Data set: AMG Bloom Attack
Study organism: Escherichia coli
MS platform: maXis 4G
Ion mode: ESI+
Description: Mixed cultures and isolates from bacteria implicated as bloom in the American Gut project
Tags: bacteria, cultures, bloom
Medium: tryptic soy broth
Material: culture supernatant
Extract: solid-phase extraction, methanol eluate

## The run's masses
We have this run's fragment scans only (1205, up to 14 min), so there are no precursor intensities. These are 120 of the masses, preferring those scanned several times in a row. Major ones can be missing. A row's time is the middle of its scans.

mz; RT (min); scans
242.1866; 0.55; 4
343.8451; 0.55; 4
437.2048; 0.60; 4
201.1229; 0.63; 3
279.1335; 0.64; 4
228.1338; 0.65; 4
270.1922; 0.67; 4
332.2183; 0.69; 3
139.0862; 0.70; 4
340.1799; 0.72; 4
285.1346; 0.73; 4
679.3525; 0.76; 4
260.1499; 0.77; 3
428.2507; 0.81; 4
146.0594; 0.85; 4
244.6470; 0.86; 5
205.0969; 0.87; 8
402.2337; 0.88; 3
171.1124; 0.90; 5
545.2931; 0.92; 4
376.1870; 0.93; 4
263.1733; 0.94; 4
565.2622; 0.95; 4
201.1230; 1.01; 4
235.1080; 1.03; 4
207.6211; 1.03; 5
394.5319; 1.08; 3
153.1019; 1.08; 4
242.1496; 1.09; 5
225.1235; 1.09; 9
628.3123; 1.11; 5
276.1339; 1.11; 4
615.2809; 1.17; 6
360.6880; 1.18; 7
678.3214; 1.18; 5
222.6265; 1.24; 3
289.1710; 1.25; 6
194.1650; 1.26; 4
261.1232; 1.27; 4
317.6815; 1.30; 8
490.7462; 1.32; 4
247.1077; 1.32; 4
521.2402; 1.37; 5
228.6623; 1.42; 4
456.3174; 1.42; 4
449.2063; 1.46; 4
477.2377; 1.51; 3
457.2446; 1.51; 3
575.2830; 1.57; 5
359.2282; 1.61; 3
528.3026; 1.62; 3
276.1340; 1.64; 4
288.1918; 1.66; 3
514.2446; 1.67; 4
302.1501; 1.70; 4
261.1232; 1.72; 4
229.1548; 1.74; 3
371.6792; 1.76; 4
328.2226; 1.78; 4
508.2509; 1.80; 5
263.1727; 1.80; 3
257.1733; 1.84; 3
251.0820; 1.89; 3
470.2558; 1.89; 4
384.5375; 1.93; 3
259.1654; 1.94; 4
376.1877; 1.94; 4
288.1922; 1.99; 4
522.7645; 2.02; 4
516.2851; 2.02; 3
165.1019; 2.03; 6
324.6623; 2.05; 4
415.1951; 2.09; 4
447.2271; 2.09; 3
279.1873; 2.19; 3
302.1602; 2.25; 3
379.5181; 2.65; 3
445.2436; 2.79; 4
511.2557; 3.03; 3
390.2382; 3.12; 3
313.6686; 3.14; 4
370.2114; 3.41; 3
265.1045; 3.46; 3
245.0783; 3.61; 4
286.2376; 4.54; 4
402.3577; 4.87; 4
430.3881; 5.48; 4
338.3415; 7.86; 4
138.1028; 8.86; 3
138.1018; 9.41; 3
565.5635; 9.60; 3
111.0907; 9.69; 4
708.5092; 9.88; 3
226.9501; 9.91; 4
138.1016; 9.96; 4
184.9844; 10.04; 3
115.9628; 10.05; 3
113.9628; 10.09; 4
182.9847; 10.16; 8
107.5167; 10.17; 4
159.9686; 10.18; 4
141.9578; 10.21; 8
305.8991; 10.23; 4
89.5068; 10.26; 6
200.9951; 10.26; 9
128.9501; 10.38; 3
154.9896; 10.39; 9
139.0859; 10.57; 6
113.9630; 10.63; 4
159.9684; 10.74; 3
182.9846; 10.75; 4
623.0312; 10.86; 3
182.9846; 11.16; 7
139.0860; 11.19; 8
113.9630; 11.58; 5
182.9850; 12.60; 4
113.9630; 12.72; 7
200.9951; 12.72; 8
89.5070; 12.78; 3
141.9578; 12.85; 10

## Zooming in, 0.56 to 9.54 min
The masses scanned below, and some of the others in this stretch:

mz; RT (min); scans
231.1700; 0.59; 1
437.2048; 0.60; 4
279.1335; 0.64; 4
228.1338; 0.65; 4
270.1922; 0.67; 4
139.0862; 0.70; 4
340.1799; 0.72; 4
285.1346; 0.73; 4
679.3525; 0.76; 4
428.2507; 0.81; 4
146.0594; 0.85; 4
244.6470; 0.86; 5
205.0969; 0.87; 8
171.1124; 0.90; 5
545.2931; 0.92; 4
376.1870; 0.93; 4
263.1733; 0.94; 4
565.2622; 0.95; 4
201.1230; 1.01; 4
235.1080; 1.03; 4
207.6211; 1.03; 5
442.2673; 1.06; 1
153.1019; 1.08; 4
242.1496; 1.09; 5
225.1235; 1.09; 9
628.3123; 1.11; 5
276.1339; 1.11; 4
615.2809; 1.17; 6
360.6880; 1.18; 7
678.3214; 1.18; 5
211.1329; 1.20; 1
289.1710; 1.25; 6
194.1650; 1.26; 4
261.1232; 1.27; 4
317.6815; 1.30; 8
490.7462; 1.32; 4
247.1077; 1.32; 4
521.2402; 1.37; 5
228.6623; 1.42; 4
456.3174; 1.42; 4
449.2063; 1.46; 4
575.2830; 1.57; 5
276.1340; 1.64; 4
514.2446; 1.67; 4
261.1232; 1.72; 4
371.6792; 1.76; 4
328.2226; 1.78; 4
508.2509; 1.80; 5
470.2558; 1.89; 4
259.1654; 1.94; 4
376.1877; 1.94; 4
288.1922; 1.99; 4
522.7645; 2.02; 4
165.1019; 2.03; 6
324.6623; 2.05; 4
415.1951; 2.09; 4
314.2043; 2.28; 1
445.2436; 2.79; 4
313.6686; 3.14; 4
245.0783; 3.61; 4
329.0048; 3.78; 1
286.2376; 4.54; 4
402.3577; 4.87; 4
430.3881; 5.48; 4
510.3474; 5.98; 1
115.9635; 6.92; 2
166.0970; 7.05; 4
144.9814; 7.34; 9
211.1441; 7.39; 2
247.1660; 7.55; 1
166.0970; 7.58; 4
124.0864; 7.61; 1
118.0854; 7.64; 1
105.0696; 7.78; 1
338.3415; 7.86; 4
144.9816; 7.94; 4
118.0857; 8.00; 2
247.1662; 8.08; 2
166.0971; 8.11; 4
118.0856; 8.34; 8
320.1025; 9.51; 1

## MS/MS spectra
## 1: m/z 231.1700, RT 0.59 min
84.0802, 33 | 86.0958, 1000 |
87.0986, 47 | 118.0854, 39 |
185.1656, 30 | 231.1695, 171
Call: [M+H]+ of C11H22N2O3; a weak lead is H-Ile-Val-OH, CCC(C)C(N)C(=O)NC(C(=O)O)C(C)C or something close to it. Estimated probability 0.56.
Annotated peaks: 231.1695: precursor; 86.0958: C5H12N+ loss of C6H11NO3
Chance of each structure for C11H22N2O3 [M+H]+: H-Ile-Val-OH, CCC(C)C(N)C(=O)NC(C(=O)O)C(C)C (0.25); Leucylvaline, CC(C)CC(N)C(=O)NC(C(=O)O)C(C)C (0.06); other (0.69)

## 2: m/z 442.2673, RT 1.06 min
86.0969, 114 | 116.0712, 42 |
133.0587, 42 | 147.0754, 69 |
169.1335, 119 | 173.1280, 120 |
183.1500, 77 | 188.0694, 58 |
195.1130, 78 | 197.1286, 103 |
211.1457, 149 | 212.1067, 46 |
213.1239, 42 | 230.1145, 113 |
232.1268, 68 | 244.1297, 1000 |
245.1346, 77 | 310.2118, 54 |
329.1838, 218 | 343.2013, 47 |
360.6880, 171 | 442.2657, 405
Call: C20H36N5O6+; most likely C20H35N5O6 as [M+H]+. No structure assigned. Estimated probability 0.78.
Annotated peaks: 442.2657: precursor; 310.2118: C16H28N3O3+ loss of C4H8N2O3; 244.1297: C10H18N3O4+ loss of C10H18N2O2; 232.1268: C9H18N3O4+; 213.1239: C10H17N2O3+; 212.1067: C14H14NO+; 197.1286: C10H17N2O2+; 195.1130: C10H15N2O2+; 188.0694: C11H10NO2+; 183.1500: C10H19N2O+; 173.1280: C8H17N2O2+; 169.1335: C9H17N2O+; 147.0754: C5H11N2O3+; 116.0712: C5H10NO2+; 86.0969: C5H12N+

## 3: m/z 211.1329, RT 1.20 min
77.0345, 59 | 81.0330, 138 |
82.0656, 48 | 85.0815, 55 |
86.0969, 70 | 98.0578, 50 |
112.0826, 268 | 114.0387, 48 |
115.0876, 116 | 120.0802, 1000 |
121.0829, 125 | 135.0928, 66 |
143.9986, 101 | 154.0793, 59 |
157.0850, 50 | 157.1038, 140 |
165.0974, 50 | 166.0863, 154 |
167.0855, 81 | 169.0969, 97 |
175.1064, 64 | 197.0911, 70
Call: By mass alone: 86.0969 C5H12N+. Formula: undetermined. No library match.

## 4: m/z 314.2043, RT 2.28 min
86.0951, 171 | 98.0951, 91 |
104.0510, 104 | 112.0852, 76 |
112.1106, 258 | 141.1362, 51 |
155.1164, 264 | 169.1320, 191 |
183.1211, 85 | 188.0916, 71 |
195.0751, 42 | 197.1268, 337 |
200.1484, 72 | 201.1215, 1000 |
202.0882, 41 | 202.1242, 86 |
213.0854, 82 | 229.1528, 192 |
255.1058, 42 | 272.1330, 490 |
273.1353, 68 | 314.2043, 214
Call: The ion is C15H28N3O4+. A better scan would help confirm this. Estimated probability 0.95.
Annotated peaks: 314.2043: precursor; 229.1528: C11H21N2O3+ loss of C4H7NO; 213.0854: C9H13N2O4+ loss of C6H15N; 201.1215: C9H17N2O3+ loss of C6H11NO; 197.1268: C10H17N2O2+ loss of C5H11NO2; 188.0916: C8H14NO4+ loss of C7H14N2; 169.1320: C9H17N2O+ loss of C6H11NO3; 155.1164: C8H15N2O+ loss of C7H13NO3; 112.1106: C7H14N+; 112.0852: C5H10N3+; 98.0951: C6H12N+; 86.0951: C5H12N+

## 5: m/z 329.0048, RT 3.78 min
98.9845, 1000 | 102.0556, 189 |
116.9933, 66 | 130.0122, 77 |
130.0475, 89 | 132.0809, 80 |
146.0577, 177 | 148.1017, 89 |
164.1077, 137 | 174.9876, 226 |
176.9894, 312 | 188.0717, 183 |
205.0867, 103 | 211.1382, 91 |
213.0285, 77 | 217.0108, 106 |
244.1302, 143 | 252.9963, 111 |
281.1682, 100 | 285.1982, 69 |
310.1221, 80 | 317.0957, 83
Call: Tentatively sultiame, NS(=O)(=O)c1ccc(N2CCCCS2(=O)=O)cc1 (C10H14N2O4S2, [M+K]+). Estimated probability 0.57.
Annotated peaks: 213.0285: C6H10KN2O4+ loss of C4H4S2; 188.0717: C8H14NO2S+ loss of C2KNO2S; 174.9876: C6H7O2S2+ loss of C4H7KN2O2; 164.1077: C10H14NO+ loss of KNO3S2; 132.0809: C9H10N+ loss of CH4KNO4S2; 130.0122: C4H4NO4+ loss of C6H10KNS2; 102.0556: C4H8NO2+; 98.9845: C2H4KO2+
Chance of each structure for C10H14N2O4S2 [M+K]+: sultiame, NS(=O)(=O)c1ccc(N2CCCCS2(=O)=O)cc1 (0.57); other (0.43)

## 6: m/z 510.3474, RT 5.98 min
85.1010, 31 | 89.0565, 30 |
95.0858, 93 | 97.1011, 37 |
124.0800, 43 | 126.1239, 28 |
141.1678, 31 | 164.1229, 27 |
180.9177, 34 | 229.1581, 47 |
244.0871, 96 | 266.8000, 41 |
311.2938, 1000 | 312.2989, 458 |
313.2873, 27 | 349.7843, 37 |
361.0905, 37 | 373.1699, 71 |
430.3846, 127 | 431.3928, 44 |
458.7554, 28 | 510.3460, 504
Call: By mass alone: 95.0858 C7H11+. Candidate ion formulas, none certain: C25H54NO5P2+, score 0.10. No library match.

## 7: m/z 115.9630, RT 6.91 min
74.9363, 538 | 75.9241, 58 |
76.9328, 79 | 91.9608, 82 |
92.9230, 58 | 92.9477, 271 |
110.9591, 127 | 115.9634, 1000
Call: Reads as inorganic or metal-containing ion. Estimated probability 0.80.

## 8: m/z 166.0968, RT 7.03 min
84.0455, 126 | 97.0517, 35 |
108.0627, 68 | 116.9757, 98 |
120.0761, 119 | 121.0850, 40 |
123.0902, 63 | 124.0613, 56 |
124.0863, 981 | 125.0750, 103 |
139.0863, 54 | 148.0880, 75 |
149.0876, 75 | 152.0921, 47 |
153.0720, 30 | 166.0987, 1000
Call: C8H12N3O+; most likely C8H11N3O as [M+H]+. No structure assigned. Estimated probability 0.85.
Annotated peaks: 166.0987: precursor; 148.0880: C8H10N3+ loss of H2O; 139.0863: C7H11N2O+ loss of HCN; 124.0863: C6H10N3+ loss of C2H2O; 123.0902: C7H11N2+ loss of HNCO; 84.0455: C4H6NO+ loss of C4H6N2
Chance of each structure for C8H11N3O [M+H]+: CC(=O)Nc1ccc(C)c(N)n1 (in silico) (0.08); CC(=O)Nc1cc(C)cc(N)n1 (in silico) (0.04); CC(=O)Nc1nc(N)ccc1C (in silico) (0.03); other (0.85)

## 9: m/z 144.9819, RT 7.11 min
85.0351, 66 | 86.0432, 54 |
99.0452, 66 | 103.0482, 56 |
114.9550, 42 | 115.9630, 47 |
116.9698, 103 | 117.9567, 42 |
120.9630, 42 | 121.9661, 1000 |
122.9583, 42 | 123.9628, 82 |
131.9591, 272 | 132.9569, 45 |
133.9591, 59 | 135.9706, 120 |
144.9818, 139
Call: Reads as inorganic or metal-containing ion. Estimated probability 0.80.

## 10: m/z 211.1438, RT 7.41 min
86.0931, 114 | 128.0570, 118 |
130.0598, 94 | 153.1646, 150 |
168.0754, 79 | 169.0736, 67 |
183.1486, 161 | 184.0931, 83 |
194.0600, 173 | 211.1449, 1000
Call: Best ion formula, uncertain: C11H19N2O2+.

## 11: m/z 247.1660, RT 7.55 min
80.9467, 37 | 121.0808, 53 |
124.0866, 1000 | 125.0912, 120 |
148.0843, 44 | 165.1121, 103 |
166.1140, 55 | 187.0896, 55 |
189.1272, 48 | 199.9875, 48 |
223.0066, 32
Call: Best ion formula, uncertain: C12H19N6+. A better scan would help confirm this. Estimated probability 0.76.
Annotated peaks: 165.1121: C8H13N4+ loss of C4H6N2; 124.0866: C6H10N3+ loss of C6H9N3

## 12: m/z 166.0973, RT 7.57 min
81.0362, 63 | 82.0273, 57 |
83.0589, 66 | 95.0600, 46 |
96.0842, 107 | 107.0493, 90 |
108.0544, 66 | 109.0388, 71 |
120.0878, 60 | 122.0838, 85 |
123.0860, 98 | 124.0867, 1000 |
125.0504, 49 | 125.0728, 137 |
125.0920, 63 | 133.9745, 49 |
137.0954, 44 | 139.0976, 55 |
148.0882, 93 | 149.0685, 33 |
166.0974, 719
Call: C8H12N3O+; most likely C8H11N3O as [M+H]+. No structure assigned. Estimated probability 0.86.
Annotated peaks: 166.0974: precursor; 148.0882: C8H10N3+ loss of H2O; 124.0867: C6H10N3+ loss of C2H2O; 109.0388: C5H5N2O+ loss of C3H7N; 108.0544: C5H6N3+ loss of C3H6O; 107.0493: C7H7O+ loss of CH5N3; 95.0600: C5H7N2+ loss of C3H5NO; 83.0589: C4H7N2+ loss of C4H5NO; 82.0273: C4H4NO+ loss of C4H8N2
Chance of each structure for C8H11N3O [M+H]+: CC(=O)Nc1nc(N)ccc1C (in silico) (0.04); CC(=O)Nc1ccc(C)c(N)n1 (in silico) (0.04); 2-[1-(2-methyl-1,3-oxazol-5-yl)ethylideneamino]ethenamine, CC(=NC=CN)c1cnc(C)o1 (0.04); CC(=O)Nc1cc(C)cc(N)n1 (in silico) (0.03); other (0.85)

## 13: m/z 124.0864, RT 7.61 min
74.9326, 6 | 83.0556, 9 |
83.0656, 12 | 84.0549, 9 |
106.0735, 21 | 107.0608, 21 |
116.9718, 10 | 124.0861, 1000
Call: C6H10N3+; most likely C6H9N3 as [M+H]+. No structure assigned.

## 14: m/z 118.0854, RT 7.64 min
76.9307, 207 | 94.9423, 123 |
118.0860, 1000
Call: The ion is C5H12NO2+. A better scan would help confirm this.

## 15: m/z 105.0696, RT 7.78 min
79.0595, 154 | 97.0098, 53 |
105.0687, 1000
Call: Best ion formula, uncertain: C8H9+. A better scan would help confirm this.

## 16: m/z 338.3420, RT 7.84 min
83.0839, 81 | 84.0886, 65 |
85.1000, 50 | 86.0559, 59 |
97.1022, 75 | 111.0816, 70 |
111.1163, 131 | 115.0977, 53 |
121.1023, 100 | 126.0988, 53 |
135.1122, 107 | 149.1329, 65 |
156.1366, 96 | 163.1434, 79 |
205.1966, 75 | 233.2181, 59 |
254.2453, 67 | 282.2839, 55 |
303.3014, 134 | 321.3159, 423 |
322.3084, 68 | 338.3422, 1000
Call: Likely the lipid FA 22:1 amide (C22H43NO, [M+H]+). Estimated probability 0.75.
Annotated peaks: 338.3422: precursor; 322.3084: C21H40NO+ loss of CH4; 321.3159: C22H41O+ loss of NH3; 303.3014: C22H39+ loss of H2O + NH3; 254.2453: C16H32NO+ loss of C6H12; 156.1366: C9H18NO+ loss of C13H26; 149.1329: C11H17+; 121.1023: C9H13+; 111.1163: C8H15+; 111.0816: C7H11O+; 97.1022: C7H13+; 85.1000: C6H13+; 83.0839: C6H11+

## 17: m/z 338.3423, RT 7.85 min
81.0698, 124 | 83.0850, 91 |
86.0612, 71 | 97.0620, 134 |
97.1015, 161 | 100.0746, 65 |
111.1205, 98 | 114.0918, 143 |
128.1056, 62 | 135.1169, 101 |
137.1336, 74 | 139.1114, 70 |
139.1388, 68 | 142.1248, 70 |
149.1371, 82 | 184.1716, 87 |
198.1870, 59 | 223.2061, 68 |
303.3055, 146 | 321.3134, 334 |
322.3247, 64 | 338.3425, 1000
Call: Tentatively the lipid FA 22:1 amide (C22H43NO, [M+H]+). Estimated probability 0.54.
Annotated peaks: 338.3425: precursor; 321.3134: C22H41O+ loss of NH3; 303.3055: C22H39+ loss of H2O + NH3; 223.2061: C15H27O+ loss of C7H17N; 139.1114: C9H15O+ loss of C13H29N; 137.1336: C10H17+; 135.1169: C10H15+; 128.1056: C7H14NO+; 114.0918: C6H12NO+; 100.0746: C5H10NO+; 97.1015: C7H13+; 86.0612: C4H8NO+; 83.0850: C6H11+; 81.0698: C6H9+

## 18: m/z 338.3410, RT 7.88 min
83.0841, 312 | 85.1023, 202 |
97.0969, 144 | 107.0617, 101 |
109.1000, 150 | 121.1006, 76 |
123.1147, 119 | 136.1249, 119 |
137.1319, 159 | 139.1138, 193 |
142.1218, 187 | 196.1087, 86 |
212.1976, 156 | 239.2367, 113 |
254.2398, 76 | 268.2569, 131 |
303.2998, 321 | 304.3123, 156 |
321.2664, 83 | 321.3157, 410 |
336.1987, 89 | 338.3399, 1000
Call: C22H44NO+; most likely C22H43NO as [M+H]+. No structure assigned.

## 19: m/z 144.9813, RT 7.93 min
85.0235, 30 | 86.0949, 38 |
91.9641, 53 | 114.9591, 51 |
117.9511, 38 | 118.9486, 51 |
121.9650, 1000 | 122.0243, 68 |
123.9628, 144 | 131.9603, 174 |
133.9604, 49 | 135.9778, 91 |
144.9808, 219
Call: Reads as inorganic or metal-containing ion. Estimated probability 0.80.

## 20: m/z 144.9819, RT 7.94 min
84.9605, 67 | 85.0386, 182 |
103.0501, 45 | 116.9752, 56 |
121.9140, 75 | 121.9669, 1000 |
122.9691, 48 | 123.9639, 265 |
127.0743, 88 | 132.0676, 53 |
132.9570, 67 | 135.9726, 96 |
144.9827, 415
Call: Best ion formula, uncertain: C2H7ClO3P+. A better scan would help confirm this. Much of the strong signal is not assigned to this ion.

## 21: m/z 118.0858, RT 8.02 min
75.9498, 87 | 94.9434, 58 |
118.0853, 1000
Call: Best ion formula, uncertain: C5H12NO2+. A better scan would help confirm this.

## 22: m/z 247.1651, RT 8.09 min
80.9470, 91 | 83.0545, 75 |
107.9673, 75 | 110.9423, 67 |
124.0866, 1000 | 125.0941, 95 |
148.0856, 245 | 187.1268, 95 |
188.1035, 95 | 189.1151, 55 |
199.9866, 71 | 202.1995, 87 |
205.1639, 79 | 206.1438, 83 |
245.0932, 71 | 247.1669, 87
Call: The ion is C12H19N6+. A better scan would help confirm this. Estimated probability 0.97.
Annotated peaks: 247.1669: precursor; 148.0856: C8H10N3+ loss of C4H9N3; 124.0866: C6H10N3+ loss of C6H9N3

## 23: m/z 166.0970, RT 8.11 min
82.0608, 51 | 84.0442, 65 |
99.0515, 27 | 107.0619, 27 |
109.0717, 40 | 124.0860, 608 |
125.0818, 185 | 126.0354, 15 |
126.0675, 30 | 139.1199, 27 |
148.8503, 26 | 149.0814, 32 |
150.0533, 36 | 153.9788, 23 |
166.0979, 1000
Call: C8H12N3O+; most likely C8H11N3O as [M+H]+. No structure assigned. A better scan would help confirm this. Estimated probability 0.93.
Annotated peaks: 166.0979: precursor; 126.0675: C5H8N3O+ loss of C3H4; 124.0860: C6H10N3+ loss of C2H2O; 84.0442: C4H6NO+ loss of C4H6N2

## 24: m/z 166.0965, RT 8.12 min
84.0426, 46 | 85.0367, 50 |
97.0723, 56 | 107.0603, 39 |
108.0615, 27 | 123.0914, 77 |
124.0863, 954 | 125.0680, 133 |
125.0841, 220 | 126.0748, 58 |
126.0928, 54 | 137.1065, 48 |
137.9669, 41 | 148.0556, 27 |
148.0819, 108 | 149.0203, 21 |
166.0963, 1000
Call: C8H12N3O+; most likely C8H11N3O as [M+H]+. No structure assigned. A better scan would help confirm this. Estimated probability 0.93.
Annotated peaks: 166.0963: precursor; 124.0863: C6H10N3+ loss of C2H2O; 123.0914: C7H11N2+ loss of HNCO; 107.0603: C6H7N2+ loss of C2H5NO; 84.0426: C4H6NO+ loss of C4H6N2

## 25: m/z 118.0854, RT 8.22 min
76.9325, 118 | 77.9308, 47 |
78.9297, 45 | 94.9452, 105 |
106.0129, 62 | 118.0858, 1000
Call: Best ion formula, uncertain: C5H12NO2+.

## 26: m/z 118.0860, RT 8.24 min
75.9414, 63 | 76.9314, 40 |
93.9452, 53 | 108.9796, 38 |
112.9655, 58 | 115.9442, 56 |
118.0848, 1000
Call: Best ion formula, uncertain: C5H12NO2+.

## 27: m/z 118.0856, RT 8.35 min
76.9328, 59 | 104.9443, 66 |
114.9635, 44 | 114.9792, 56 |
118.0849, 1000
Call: Best ion formula, uncertain: C5H12NO2+.

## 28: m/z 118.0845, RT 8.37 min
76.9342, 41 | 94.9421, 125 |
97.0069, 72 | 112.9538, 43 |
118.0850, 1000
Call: Reads as inorganic or metal-containing ion. A better scan would help confirm this. Estimated probability 0.78.

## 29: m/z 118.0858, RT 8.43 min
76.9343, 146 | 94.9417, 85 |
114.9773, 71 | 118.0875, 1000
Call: The ion is C5H12NO2+. A better scan would help confirm this.

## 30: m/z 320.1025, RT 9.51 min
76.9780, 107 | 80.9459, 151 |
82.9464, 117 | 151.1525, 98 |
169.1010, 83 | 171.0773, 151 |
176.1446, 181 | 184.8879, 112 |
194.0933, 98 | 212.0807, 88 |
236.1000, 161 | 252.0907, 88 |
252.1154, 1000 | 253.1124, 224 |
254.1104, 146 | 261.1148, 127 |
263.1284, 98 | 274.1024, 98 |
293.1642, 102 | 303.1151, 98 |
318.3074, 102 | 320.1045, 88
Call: C15H20ClNNaO3+; most likely C15H20ClNO3 as [M+Na]+. No structure assigned. A better scan would help confirm this. Estimated probability 0.83.
Annotated peaks: 320.1045: precursor; 252.1154: C14H19ClNO+ loss of CHNaO2; 212.0807: C9H16ClNNaO+ loss of C6H4O2; 176.1446: C12H18N+ loss of C3H2ClNaO3; 171.0773: C10H12NaO+ loss of C5H8ClNO2; 169.1010: C13H13+; 76.9780: C2H2ClO+

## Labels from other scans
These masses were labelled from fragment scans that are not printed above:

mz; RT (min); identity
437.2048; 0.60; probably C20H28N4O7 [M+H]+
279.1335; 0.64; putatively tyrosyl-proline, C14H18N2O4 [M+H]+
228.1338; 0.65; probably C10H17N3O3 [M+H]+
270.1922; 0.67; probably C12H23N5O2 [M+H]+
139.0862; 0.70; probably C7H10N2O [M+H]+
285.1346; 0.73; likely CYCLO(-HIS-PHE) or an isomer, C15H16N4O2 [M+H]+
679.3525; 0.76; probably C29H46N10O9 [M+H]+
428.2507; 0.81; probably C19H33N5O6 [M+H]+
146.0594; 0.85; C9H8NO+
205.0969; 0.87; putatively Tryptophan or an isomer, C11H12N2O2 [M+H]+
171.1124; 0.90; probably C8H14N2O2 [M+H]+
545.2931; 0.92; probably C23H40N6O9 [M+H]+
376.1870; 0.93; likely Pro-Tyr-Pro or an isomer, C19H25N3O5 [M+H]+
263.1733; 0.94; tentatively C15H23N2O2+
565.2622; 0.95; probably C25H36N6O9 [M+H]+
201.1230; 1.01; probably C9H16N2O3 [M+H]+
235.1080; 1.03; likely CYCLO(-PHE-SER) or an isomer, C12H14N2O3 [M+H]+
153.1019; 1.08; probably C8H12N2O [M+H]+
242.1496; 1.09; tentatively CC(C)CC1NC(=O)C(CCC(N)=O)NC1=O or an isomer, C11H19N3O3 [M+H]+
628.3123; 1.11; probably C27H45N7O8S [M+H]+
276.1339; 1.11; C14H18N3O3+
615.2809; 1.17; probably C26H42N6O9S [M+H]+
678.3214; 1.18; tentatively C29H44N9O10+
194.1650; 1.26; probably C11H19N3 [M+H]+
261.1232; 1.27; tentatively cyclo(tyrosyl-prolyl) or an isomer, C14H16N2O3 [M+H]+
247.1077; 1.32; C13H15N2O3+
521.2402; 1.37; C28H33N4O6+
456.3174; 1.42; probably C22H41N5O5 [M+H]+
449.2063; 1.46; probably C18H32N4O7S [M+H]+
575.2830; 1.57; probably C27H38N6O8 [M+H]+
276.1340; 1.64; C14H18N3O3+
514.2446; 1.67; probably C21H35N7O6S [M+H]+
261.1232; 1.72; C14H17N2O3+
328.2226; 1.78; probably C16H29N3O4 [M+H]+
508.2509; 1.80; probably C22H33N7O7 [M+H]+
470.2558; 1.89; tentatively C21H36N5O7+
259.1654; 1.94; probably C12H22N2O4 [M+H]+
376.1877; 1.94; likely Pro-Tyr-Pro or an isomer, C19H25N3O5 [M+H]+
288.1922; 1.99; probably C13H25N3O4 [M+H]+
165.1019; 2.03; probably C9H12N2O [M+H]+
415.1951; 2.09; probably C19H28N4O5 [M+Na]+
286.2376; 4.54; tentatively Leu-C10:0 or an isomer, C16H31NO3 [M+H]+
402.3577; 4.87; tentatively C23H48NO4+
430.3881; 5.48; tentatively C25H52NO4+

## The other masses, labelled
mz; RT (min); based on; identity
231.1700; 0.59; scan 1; tentatively H-Ile-Val-OH or an isomer, C11H22N2O3 [M+H]+
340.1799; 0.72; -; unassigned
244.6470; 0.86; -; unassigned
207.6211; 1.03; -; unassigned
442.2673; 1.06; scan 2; probably C20H35N5O6 [M+H]+
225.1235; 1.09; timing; probably [M+H-NH3]+ of the molecule that gives 242.1496 (tentatively CC(C)CC1NC(=O)C(CCC(N)=O)NC1=O or an isomer)
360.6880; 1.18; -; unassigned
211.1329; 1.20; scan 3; unassigned
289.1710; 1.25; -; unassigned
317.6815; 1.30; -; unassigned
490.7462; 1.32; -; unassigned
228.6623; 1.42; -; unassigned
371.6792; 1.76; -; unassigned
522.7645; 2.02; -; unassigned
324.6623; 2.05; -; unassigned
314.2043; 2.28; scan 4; probably C15H28N3O4+
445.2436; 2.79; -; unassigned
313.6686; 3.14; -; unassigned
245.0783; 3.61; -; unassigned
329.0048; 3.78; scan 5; tentatively sultiame, C10H14N2O4S2 [M+K]+
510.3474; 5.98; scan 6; unassigned
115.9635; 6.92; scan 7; probably an inorganic or metal-containing ion
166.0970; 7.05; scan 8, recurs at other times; probably C8H11N3O [M+H]+ (perhaps background, or a peak's tail)
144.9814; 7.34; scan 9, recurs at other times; probably an inorganic or metal-containing ion (perhaps background, or a peak's tail)
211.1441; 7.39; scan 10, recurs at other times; tentatively C11H19N2O2+ (perhaps background, or a peak's tail)
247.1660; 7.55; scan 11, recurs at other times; tentatively C12H19N6+ (perhaps background, or a peak's tail)
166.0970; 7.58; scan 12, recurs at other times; probably C8H11N3O [M+H]+ (perhaps background, or a peak's tail)
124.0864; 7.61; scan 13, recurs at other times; probably C6H9N3 [M+H]+ (perhaps background, or a peak's tail)
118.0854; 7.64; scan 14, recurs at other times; probably C5H12NO2+ (perhaps background, or a peak's tail)
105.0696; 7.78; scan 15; tentatively C8H9+
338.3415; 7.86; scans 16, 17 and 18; likely FA 22:1 amide, C22H43NO [M+H]+, usually a lab contaminant
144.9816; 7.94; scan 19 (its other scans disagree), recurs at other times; probably an inorganic or metal-containing ion (perhaps background, or a peak's tail)
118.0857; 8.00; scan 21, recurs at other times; tentatively C5H12NO2+ (perhaps background, or a peak's tail)
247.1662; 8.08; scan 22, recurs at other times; probably C12H19N6+ (perhaps background, or a peak's tail)
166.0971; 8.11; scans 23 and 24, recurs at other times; probably C8H11N3O [M+H]+ (perhaps background, or a peak's tail)
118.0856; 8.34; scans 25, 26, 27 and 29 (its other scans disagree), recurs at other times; tentatively C5H12NO2+ (perhaps background, or a peak's tail)
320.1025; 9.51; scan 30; probably C15H20ClNO3 [M+Na]+

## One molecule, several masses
- At 1.09 min, 2 masses probably come from one molecule, tentatively CC(C)CC1NC(=O)C(CCC(N)=O)NC1=O or an isomer (C11H19N3O3): 242.1496 [M+H]+ and 225.1235 [M+H-NH3]+.